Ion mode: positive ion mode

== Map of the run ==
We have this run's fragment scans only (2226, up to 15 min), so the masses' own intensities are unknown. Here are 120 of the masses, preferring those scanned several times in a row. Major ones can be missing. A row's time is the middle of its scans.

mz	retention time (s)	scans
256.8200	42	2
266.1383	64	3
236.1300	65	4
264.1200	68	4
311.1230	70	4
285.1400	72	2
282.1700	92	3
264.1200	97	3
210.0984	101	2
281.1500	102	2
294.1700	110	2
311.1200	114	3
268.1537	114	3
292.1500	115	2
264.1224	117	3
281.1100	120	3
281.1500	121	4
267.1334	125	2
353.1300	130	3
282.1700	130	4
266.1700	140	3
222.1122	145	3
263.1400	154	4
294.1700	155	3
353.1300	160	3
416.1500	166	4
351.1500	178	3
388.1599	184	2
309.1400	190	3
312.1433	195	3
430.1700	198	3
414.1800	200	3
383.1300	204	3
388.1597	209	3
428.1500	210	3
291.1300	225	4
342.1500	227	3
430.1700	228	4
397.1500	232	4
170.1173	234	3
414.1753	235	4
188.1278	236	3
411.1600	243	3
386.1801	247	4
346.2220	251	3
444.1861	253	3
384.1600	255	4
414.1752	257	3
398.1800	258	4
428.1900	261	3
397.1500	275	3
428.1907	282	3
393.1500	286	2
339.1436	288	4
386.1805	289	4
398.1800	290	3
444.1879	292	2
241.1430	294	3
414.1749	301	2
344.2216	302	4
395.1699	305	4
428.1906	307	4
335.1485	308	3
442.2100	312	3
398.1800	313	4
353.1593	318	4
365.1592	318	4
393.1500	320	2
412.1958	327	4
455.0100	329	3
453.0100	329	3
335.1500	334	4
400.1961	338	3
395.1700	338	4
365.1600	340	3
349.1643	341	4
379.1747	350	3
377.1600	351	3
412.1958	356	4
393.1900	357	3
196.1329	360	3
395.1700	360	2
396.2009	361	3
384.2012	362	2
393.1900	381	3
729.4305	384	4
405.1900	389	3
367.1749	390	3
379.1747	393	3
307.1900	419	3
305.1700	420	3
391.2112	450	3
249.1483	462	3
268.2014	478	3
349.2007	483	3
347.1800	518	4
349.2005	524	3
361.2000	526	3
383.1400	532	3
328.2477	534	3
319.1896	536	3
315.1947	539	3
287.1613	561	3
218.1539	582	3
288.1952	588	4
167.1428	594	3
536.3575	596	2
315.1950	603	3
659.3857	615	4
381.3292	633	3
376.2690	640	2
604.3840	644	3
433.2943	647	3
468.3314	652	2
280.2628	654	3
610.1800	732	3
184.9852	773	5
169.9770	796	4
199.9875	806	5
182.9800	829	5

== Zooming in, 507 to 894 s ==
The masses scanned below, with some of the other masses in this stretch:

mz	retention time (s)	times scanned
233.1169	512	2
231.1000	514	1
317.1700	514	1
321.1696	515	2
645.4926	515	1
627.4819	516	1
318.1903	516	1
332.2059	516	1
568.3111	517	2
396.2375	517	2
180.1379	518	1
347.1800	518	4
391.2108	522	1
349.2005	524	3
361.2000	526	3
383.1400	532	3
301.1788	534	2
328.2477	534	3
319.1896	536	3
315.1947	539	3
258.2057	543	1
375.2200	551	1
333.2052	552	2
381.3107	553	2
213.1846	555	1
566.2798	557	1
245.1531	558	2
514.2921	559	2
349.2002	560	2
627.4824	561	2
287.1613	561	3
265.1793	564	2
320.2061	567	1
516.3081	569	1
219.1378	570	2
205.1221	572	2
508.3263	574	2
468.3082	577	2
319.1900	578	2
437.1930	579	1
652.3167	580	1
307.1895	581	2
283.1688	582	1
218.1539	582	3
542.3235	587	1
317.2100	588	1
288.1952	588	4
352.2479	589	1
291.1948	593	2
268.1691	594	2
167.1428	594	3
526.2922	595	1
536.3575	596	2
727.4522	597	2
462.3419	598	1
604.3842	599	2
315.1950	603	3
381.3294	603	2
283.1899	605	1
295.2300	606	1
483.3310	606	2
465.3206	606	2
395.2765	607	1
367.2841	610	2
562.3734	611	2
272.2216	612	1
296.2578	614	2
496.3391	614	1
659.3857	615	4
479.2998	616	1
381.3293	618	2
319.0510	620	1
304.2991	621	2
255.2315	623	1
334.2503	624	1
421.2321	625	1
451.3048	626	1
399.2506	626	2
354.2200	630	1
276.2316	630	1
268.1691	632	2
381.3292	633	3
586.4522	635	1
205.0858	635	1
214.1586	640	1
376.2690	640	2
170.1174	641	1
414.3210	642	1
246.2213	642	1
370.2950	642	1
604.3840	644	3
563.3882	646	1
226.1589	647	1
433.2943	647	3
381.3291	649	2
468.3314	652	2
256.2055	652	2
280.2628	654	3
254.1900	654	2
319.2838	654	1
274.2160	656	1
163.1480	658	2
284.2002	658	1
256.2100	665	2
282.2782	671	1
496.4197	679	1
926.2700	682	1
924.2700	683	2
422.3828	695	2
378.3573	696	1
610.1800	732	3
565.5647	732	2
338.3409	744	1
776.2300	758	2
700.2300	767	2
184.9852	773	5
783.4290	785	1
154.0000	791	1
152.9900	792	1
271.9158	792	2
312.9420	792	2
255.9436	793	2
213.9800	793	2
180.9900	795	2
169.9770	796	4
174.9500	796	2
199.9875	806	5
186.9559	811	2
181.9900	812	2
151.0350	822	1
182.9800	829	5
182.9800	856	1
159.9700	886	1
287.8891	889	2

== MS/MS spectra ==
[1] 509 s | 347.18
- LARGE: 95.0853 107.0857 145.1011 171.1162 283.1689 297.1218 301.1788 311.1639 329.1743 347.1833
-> Small ions: 171.1162 C13H15+, 107.0857 C8H11+, 95.0853 C7H11+. No formula scored well. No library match.

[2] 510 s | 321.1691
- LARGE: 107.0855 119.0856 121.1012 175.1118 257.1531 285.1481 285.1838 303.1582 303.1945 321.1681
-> Small ions: 121.1012 C9H13+, 119.0856 C9H11+, 107.0855 C8H11+. No formula scored well. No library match.

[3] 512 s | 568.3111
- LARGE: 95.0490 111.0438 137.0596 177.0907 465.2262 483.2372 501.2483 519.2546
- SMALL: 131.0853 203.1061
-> Small ions: 137.0596 C8H9O2+, 131.0853 C10H11+, 111.0438 C6H7O2+, 95.0490 C6H7O+. No formula scored well. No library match.

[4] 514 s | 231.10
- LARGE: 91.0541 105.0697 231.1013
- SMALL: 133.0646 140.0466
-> Small ions: 105.0697 C8H9+, 91.0541 C7H7+. Commonly read as 91.0541 (benzyl or tropylium), though other structures fit. No formula scored well. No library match.

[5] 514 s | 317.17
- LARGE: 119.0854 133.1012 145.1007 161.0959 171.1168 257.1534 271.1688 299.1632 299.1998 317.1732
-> Small ions: 171.1168 C13H15+, 119.0854 C9H11+. No formula scored well. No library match.

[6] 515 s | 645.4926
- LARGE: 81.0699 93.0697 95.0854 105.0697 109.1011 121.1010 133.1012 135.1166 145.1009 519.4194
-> Small ions: 135.1166 C10H15+, 121.1010 C9H13+, 109.1011 C8H13+, 105.0697 C8H9+, 95.0854 C7H11+, 93.0697 C7H9+, 81.0699 C6H9+. No formula scored well. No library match.

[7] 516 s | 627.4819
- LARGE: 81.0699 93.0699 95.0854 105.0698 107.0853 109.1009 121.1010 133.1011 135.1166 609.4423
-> Small ions: 135.1166 C10H15+, 121.1010 C9H13+, 109.1009 C8H13+, 107.0853 C8H11+, 105.0698 C8H9+, 95.0854 C7H11+, 93.0699 C7H9+, 81.0699 C6H9+. No formula scored well. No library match.

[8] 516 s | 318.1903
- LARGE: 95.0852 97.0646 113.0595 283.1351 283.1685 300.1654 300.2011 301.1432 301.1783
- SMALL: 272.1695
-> Small ions: 113.0595 C6H9O2+, 97.0646 C6H9O+, 95.0852 C7H11+. No formula scored well. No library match.

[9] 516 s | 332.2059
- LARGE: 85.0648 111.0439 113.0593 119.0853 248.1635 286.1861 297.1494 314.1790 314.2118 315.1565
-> Small ions: 119.0853 C9H11+, 113.0593 C6H9O2+, 111.0439 C6H7O2+, 85.0648 C5H9O+. No formula scored well. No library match.

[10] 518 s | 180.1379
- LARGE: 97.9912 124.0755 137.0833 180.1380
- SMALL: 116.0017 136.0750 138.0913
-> Small ions: 138.0913 C8H12NO+, 124.0755 C7H10NO+. No formula scored well. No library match.

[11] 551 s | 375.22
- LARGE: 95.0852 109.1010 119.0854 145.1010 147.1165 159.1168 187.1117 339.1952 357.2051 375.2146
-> Small ions: 159.1168 C12H15+, 147.1165 C11H15+, 119.0854 C9H11+, 109.1010 C8H13+, 95.0852 C7H11+. No formula scored well. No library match.

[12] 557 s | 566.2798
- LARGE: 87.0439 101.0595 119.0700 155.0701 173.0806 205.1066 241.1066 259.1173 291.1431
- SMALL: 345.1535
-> Small ions: 173.0806 C8H13O4+, 155.0701 C8H11O3+, 119.0700 C5H11O3+, 101.0595 C5H9O2+, 87.0439 C4H7O2+. No formula scored well. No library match.

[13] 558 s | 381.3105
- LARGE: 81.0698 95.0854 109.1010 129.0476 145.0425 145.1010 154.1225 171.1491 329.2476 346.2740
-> Small ions: 171.1491 C9H19N2O+, 154.1225 C9H16NO+, 109.1010 C8H13+, 95.0854 C7H11+, 81.0698 C6H9+. No formula scored well. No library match.

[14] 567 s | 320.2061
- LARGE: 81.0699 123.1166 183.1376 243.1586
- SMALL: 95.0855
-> Small ions: 123.1166 C9H15+, 81.0699 C6H9+. No formula scored well. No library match.

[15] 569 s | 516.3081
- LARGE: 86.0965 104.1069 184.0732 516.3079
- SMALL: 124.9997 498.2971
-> [M+H]+ of LPC 18:4, C26H46NO7P (rule-based lipid annotation).
Fragment ions:
  m/z 86.0965 C5H12N+
  m/z 104.1069 C5H14NO+
  m/z 124.9997 C2H6O4P+
  m/z 184.0732 C5H15NO4P+
  m/z 498.2971 C26H45NO6P+
  m/z 516.3079 C26H47NO7P+ (precursor)

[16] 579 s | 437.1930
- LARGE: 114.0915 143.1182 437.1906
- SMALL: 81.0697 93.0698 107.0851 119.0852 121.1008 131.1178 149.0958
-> Small ions: 149.0958 C10H13O+, 143.1182 C7H15N2O+, 131.1178 C6H15N2O+, 121.1008 C9H13+, 119.0852 C9H11+, 114.0915 C6H12NO+, 107.0851 C8H11+, 93.0698 C7H9+, 81.0697 C6H9+. No formula scored well. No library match.

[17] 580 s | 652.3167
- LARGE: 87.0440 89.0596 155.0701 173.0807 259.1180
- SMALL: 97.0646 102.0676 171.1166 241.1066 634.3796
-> Small ions: 173.0807 C8H13O4+, 171.1166 C13H15+, 155.0701 C8H11O3+, 97.0646 C6H9O+, 89.0596 C4H9O2+, 87.0440 C4H7O2+. Commonly read as 89.0596 (polyethylene glycol unit), though other structures fit. No formula scored well. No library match.

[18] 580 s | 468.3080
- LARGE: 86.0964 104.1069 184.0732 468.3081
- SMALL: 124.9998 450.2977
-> Lipid: LPC 14:0 (C22H46NO7P, [M+H]+). The spectrum gives chain length, not branching or attachment site.
Fragment ions:
  m/z 86.0964 C5H12N+
  m/z 104.1069 C5H14NO+
  m/z 124.9998 C2H6O4P+
  m/z 184.0732 C5H15NO4P+
  m/z 450.2977 C22H45NO6P+
  m/z 468.3081 C22H47NO7P+ (precursor)

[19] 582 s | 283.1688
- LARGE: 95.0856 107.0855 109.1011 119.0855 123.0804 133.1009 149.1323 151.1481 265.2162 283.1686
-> Small ions: 151.1481 C11H19+, 149.1323 C11H17+, 123.0804 C8H11O+, 119.0855 C9H11+, 109.1011 C8H13+, 107.0855 C8H11+, 95.0856 C7H11+. No formula scored well. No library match.

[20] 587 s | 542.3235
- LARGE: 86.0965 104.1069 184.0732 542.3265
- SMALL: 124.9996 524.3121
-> Fragments are those of a lysophosphatidylcholine. Mass fits LPC 20:5, C28H48NO7P, as [M+H]+.
Fragment ions:
  m/z 86.0965 C5H12N+
  m/z 104.1069 C5H14NO+
  m/z 124.9996 C2H6O4P+
  m/z 184.0732 C5H15NO4P+
  m/z 524.3121 C28H47NO6P+
  m/z 542.3265 C28H49NO7P+ (precursor)

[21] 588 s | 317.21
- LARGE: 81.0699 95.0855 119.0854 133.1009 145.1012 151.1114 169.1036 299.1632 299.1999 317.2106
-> Small ions: 151.1114 C10H15O+, 119.0854 C9H11+, 95.0855 C7H11+, 81.0699 C6H9+. No formula scored well. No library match.

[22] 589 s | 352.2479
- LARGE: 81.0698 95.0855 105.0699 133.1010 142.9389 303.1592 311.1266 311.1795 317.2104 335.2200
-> Small ions: 105.0699 C8H9+, 95.0855 C7H11+, 81.0698 C6H9+. No formula scored well. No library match.

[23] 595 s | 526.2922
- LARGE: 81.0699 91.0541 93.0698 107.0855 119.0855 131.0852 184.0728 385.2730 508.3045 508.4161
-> Small ions: 131.0852 C10H11+, 119.0855 C9H11+, 107.0855 C8H11+, 93.0698 C7H9+, 91.0541 C7H7+, 81.0699 C6H9+. No formula scored well. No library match.

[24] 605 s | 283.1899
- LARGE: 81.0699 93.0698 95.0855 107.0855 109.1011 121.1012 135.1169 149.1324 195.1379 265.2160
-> Small ions: 149.1324 C11H17+, 135.1169 C10H15+, 121.1012 C9H13+, 109.1011 C8H13+, 107.0855 C8H11+, 95.0855 C7H11+, 93.0698 C7H9+, 81.0699 C6H9+. No formula scored well. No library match.

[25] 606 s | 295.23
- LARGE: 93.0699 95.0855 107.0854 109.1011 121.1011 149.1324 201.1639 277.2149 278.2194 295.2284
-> Small ions: 95.0855 C7H11+, 93.0699 C7H9+. No formula scored well. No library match.

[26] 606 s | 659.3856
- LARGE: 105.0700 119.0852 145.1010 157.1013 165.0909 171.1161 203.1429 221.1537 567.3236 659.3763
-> Small ions: 171.1161 C13H15+, 165.0909 C10H13O2+, 157.1013 C12H13+, 119.0852 C9H11+, 105.0700 C8H9+. No formula scored well. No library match.

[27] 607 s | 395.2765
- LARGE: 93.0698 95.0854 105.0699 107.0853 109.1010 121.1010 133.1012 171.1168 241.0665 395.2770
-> Small ions: 171.1168 C13H15+, 121.1010 C9H13+, 109.1010 C8H13+, 107.0853 C8H11+, 105.0699 C8H9+, 95.0854 C7H11+, 93.0698 C7H9+. No formula scored well. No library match.

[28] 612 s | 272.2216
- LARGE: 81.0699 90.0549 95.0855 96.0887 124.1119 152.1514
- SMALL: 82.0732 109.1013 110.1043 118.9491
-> C15H29NO3, [M+H]+: CCCCCCCCCCCC(=O)NC(C)C(=O)O or an isomer (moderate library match). Branching and double-bond position are not determined by this spectrum.
Fragment ions:
  m/z 81.0699 C6H9+
  m/z 90.0549 C3H8NO2+
  m/z 95.0855 C7H11+
  m/z 109.1013 C8H13+

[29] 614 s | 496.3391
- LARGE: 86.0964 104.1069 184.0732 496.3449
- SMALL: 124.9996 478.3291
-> Fragments are those of a lysophosphatidylcholine. Mass fits LPC 16:0, C24H50NO7P, as [M+H]+. Branching and the place of the chain on the backbone are not determined.
Fragment ions:
  m/z 86.0964 C5H12N+
  m/z 104.1069 C5H14NO+
  m/z 124.9996 C2H6O4P+
  m/z 184.0732 C5H15NO4P+
  m/z 478.3291 C24H49NO6P+
  m/z 496.3449 C24H51NO7P+ (precursor)

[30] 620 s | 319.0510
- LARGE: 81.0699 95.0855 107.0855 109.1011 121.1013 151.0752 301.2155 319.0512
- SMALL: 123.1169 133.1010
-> Small ions: 109.1011 C8H13+, 107.0855 C8H11+, 95.0855 C7H11+, 81.0699 C6H9+. No formula scored well. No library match.

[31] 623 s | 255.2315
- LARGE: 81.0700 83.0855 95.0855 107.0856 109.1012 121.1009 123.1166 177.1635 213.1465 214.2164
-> Small ions: 123.1166 C9H15+, 109.1012 C8H13+, 95.0855 C7H11+, 83.0855 C6H11+, 81.0700 C6H9+. No formula scored well. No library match.

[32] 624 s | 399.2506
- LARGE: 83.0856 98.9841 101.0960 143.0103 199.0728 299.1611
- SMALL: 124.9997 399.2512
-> Putatively Tri(butoxyethyl)phosphate (C18H39O7P, [M+H]+): C(CC)COCCOP(=O)(OCCOCCCC)OCCOCCCC.
Fragment ions:
  m/z 83.0856 C6H11+
  m/z 98.9841 H4O4P+
  m/z 101.0960 C6H13O+ from *CCOCCCC
  m/z 124.9997 C2H6O4P+
  m/z 143.0103 C2H8O5P+
  m/z 199.0728 C6H16O5P+
  m/z 299.1611 C12H28O6P+ from *OP(=O)(OCCOCCCC)OCCOCCCC
  m/z 399.2512 C18H40O7P+ (precursor)

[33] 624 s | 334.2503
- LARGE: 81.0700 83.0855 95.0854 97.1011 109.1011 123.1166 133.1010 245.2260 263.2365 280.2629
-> Small ions: 123.1166 C9H15+, 109.1011 C8H13+, 97.1011 C7H13+, 95.0854 C7H11+, 83.0855 C6H11+, 81.0700 C6H9+. No formula scored well. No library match.

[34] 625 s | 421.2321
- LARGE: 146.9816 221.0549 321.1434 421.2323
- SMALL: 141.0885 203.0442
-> Appears at about the same time as scan 32, and the two masses fit one molecule, C18H39O7P, as [M+H]+ there and [M+Na]+ here. Putatively Tri(butoxyethyl)phosphate (C18H39O7P, [M+Na]+): C(CCC)OCCOP(=O)(OCCOCCCC)OCCOCCCC.
Fragment ions:
  m/z 141.0885 C6H14NaO2+
  m/z 146.9816 C2H5NaO4P+
  m/z 203.0442 C6H13NaO4P+
  m/z 221.0549 C6H15NaO5P+
  m/z 321.1434 C12H27NaO6P+
  m/z 421.2323 C18H39NaO7P+ (precursor)

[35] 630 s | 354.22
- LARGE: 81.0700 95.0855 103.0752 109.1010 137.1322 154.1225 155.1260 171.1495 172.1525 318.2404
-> Small ions: 171.1495 C9H19N2O+, 154.1225 C9H16NO+, 137.1322 C10H17+, 109.1010 C8H13+, 103.0752 C5H11O2+, 95.0855 C7H11+, 81.0700 C6H9+. No formula scored well. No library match.

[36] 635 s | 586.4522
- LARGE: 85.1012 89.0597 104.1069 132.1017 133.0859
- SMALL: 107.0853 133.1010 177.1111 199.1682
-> Small ions: 132.1017 C6H14NO2+, 107.0853 C8H11+, 104.1069 C5H14NO+, 89.0597 C4H9O2+, 85.1012 C6H13+. Commonly read as 104.1069 (choline), 89.0597 (polyethylene glycol unit), though other structures fit. No formula scored well. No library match.

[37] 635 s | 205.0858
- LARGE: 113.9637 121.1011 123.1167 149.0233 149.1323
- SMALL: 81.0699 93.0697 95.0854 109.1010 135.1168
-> Small ions: 95.0854 C7H11+, 93.0697 C7H9+, 81.0699 C6H9+. No formula scored well. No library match.

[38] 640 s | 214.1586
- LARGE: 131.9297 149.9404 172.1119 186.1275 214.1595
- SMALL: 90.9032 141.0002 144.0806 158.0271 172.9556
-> Reads as inorganic or metal-containing ion. Confidence 0.80.

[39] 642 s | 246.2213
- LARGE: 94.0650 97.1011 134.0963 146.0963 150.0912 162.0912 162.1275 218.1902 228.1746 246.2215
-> Small ions: 162.1275 C11H16N+, 146.0963 C10H12N+, 134.0963 C9H12N+, 97.1011 C7H13+, 94.0650 C6H8N+. No formula scored well. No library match.

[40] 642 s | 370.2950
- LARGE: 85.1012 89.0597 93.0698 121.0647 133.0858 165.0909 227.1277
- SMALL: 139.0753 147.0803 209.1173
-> Lipid MG 18:3 (C21H36O4, [M+NH4]+), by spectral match.
Fragment ions:
  m/z 85.1012 C6H13+
  m/z 93.0698 C7H9+
  m/z 121.0647 C8H9O+
  m/z 139.0753 C8H11O2+
  m/z 147.0803 C10H11O+
  m/z 165.0909 C10H13O2+
  m/z 227.1277 C12H19O4+

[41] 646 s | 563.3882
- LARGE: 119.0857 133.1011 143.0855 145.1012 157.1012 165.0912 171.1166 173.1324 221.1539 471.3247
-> Small ions: 173.1324 C13H17+, 171.1166 C13H15+, 165.0912 C10H13O2+, 157.1012 C12H13+, 143.0855 C11H11+, 119.0857 C9H11+. No formula scored well. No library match.

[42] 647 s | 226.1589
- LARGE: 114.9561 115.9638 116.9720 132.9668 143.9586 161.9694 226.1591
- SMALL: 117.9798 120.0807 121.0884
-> Reads as inorganic or metal-containing ion. Confidence 0.80.

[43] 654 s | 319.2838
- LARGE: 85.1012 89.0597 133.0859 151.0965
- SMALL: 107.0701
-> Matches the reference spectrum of Triethylene Glycol Monododecyl Ether. Formula C18H38O4, ion [M+H]+, structure CCCCCCCCCCCCOCCOCCOCCO. Chain, branch and double-bond positions are not determined.
Fragment ions:
  m/z 85.1012 C6H13+
  m/z 107.0701 C4H11O3+
  m/z 151.0965 C6H15O4+

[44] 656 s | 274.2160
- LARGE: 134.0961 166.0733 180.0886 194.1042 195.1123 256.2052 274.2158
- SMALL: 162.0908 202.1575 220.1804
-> Small ions: 162.0908 C10H12NO+, 134.0961 C9H12N+. No formula scored well. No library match.

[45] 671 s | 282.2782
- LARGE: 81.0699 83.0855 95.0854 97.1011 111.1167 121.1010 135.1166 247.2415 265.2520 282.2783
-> FA 18:1 amide, C18H35NO, [M+H]+ (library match). Double-bond position and branching are not determined.
Fragment ions:
  m/z 81.0699 C6H9+
  m/z 83.0855 C6H11+
  m/z 95.0854 C7H11+
  m/z 97.1011 C7H13+
  m/z 111.1167 C8H15+
  m/z 121.1010 C9H13+
  m/z 135.1166 C10H15+
  m/z 247.2415 C18H31+
  m/z 265.2520 C18H33O+
  m/z 282.2783 C18H36NO+ (precursor)

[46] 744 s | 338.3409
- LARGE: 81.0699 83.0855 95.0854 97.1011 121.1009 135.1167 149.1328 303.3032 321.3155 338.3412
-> [M+H]+ of C22H43NO; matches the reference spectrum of NCCCCCCCCCCCCCCCC(=O)C1CCCCC1. Chain, branch and double-bond positions are not determined.
Fragment ions:
  m/z 81.0699 C6H9+
  m/z 83.0855 C6H11+
  m/z 95.0854 C7H11+
  m/z 97.1011 C7H13+
  m/z 121.1009 C9H13+
  m/z 135.1167 C10H15+
  m/z 149.1328 C11H17+
  m/z 321.3155 C22H41O+
  m/z 338.3412 C22H44NO+ (precursor)

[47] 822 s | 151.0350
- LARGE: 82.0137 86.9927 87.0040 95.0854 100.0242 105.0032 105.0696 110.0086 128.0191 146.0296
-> Probably not a sample metabolite as such: magnesium adduct ion, MgC5H7N2O2+. Confidence 0.79.

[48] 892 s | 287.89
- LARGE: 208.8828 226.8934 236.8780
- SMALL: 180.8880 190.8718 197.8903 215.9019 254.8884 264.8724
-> Reads as inorganic or metal-containing ion. Confidence 0.80.

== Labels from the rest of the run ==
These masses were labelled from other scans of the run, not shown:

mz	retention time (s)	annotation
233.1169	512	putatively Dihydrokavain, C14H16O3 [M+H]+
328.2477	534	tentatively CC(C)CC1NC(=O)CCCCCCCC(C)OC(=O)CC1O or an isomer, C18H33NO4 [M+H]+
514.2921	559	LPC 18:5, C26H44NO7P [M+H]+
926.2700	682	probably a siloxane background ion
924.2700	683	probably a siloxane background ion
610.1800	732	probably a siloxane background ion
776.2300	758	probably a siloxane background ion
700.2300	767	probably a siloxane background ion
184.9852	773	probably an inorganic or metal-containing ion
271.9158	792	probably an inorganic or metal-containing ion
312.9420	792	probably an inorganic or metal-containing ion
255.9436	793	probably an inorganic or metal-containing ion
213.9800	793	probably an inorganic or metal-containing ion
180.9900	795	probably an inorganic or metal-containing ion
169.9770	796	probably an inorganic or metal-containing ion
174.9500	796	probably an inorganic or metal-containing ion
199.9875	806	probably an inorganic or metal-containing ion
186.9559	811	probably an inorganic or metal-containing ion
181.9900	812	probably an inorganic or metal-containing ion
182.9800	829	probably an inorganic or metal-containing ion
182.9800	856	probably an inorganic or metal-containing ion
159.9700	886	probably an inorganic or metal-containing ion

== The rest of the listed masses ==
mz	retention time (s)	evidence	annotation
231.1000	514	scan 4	unlabelled
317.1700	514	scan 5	unlabelled
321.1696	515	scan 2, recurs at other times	unlabelled (perhaps background, or a peak's tail)
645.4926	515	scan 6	unlabelled
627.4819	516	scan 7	unlabelled
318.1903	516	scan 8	unlabelled
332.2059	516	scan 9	unlabelled
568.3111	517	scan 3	unlabelled
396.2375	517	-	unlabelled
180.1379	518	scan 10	unlabelled
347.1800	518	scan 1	unlabelled
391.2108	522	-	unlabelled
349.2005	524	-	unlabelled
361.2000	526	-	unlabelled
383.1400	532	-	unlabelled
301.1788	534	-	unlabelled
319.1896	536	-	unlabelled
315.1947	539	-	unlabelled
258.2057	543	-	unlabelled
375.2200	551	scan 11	unlabelled
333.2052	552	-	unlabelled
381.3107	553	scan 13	unlabelled
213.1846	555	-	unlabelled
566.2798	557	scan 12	unlabelled
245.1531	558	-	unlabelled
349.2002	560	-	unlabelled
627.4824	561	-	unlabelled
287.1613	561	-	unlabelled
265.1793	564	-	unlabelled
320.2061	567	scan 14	unlabelled
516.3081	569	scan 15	LPC 18:4, C26H46NO7P [M+H]+
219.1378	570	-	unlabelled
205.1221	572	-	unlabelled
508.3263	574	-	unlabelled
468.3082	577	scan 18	LPC 14:0, C22H46NO7P [M+H]+
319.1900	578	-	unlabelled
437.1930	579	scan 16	unlabelled
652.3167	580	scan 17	unlabelled
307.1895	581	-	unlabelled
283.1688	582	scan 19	unlabelled
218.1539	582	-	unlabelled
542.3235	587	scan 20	LPC 20:5, C28H48NO7P [M+H]+
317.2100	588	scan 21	unlabelled
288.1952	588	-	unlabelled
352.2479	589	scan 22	unlabelled
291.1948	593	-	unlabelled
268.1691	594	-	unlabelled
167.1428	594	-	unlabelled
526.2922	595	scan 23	unlabelled
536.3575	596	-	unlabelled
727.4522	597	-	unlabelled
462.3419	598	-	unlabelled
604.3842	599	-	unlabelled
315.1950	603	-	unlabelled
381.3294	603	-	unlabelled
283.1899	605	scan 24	unlabelled
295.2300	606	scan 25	unlabelled
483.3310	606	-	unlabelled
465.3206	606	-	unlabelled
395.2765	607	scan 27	unlabelled
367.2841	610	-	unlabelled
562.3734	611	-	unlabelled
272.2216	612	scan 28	tentatively CCCCCCCCCCCC(=O)NC(C)C(=O)O or an isomer, C15H29NO3 [M+H]+
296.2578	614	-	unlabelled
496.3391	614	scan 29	LPC 16:0, C24H50NO7P [M+H]+
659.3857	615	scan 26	unlabelled
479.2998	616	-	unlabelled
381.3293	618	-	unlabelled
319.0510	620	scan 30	unlabelled
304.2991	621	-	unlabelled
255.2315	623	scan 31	unlabelled
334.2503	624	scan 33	unlabelled
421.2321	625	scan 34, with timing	probably [M+Na]+ of the molecule that gives 399.2506 (putatively Tri(butoxyethyl)phosphate), usually a lab contaminant
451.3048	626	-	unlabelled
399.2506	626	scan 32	putatively Tri(butoxyethyl)phosphate, C18H39O7P [M+H]+, usually a lab contaminant
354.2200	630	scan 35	unlabelled
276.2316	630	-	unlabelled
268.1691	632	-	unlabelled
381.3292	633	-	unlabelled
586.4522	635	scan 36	unlabelled
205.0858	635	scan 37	unlabelled
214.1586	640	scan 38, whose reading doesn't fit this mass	unlabelled
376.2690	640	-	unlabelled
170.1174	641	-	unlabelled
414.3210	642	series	probably an ethoxylated polymer, one of a series with steps of C2H4O
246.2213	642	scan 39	unlabelled
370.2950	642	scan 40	putatively MG 18:3, C21H36O4 [M+NH4]+, though it lies in a PEG-type series
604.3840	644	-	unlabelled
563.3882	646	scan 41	unlabelled
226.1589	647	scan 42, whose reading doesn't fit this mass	unlabelled
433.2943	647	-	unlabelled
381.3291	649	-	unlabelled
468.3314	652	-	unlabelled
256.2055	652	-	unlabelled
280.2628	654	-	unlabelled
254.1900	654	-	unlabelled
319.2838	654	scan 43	putatively Triethylene Glycol Monododecyl Ether or an isomer, C18H38O4 [M+H]+, usually a lab contaminant
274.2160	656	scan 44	unlabelled
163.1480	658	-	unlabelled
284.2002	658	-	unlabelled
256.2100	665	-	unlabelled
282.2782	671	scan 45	putatively FA 18:1 amide, C18H35NO [M+H]+, usually a lab contaminant
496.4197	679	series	probably an ethoxylated polymer, one of a series with steps of C2H4O
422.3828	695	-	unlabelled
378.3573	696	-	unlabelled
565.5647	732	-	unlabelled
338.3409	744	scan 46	putatively NCCCCCCCCCCCCCCCC(=O)C1CCCCC1 or an isomer, C22H43NO [M+H]+
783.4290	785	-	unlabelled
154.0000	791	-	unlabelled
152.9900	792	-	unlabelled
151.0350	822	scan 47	probably a magnesium adduct ion
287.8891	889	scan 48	probably an inorganic or metal-containing ion

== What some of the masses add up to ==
- At 626 s, 2 masses probably come from one molecule, putatively Tri(butoxyethyl)phosphate (C18H39O7P), usually a lab contaminant: 399.2506 [M+H]+ and 421.2321 [M+Na]+.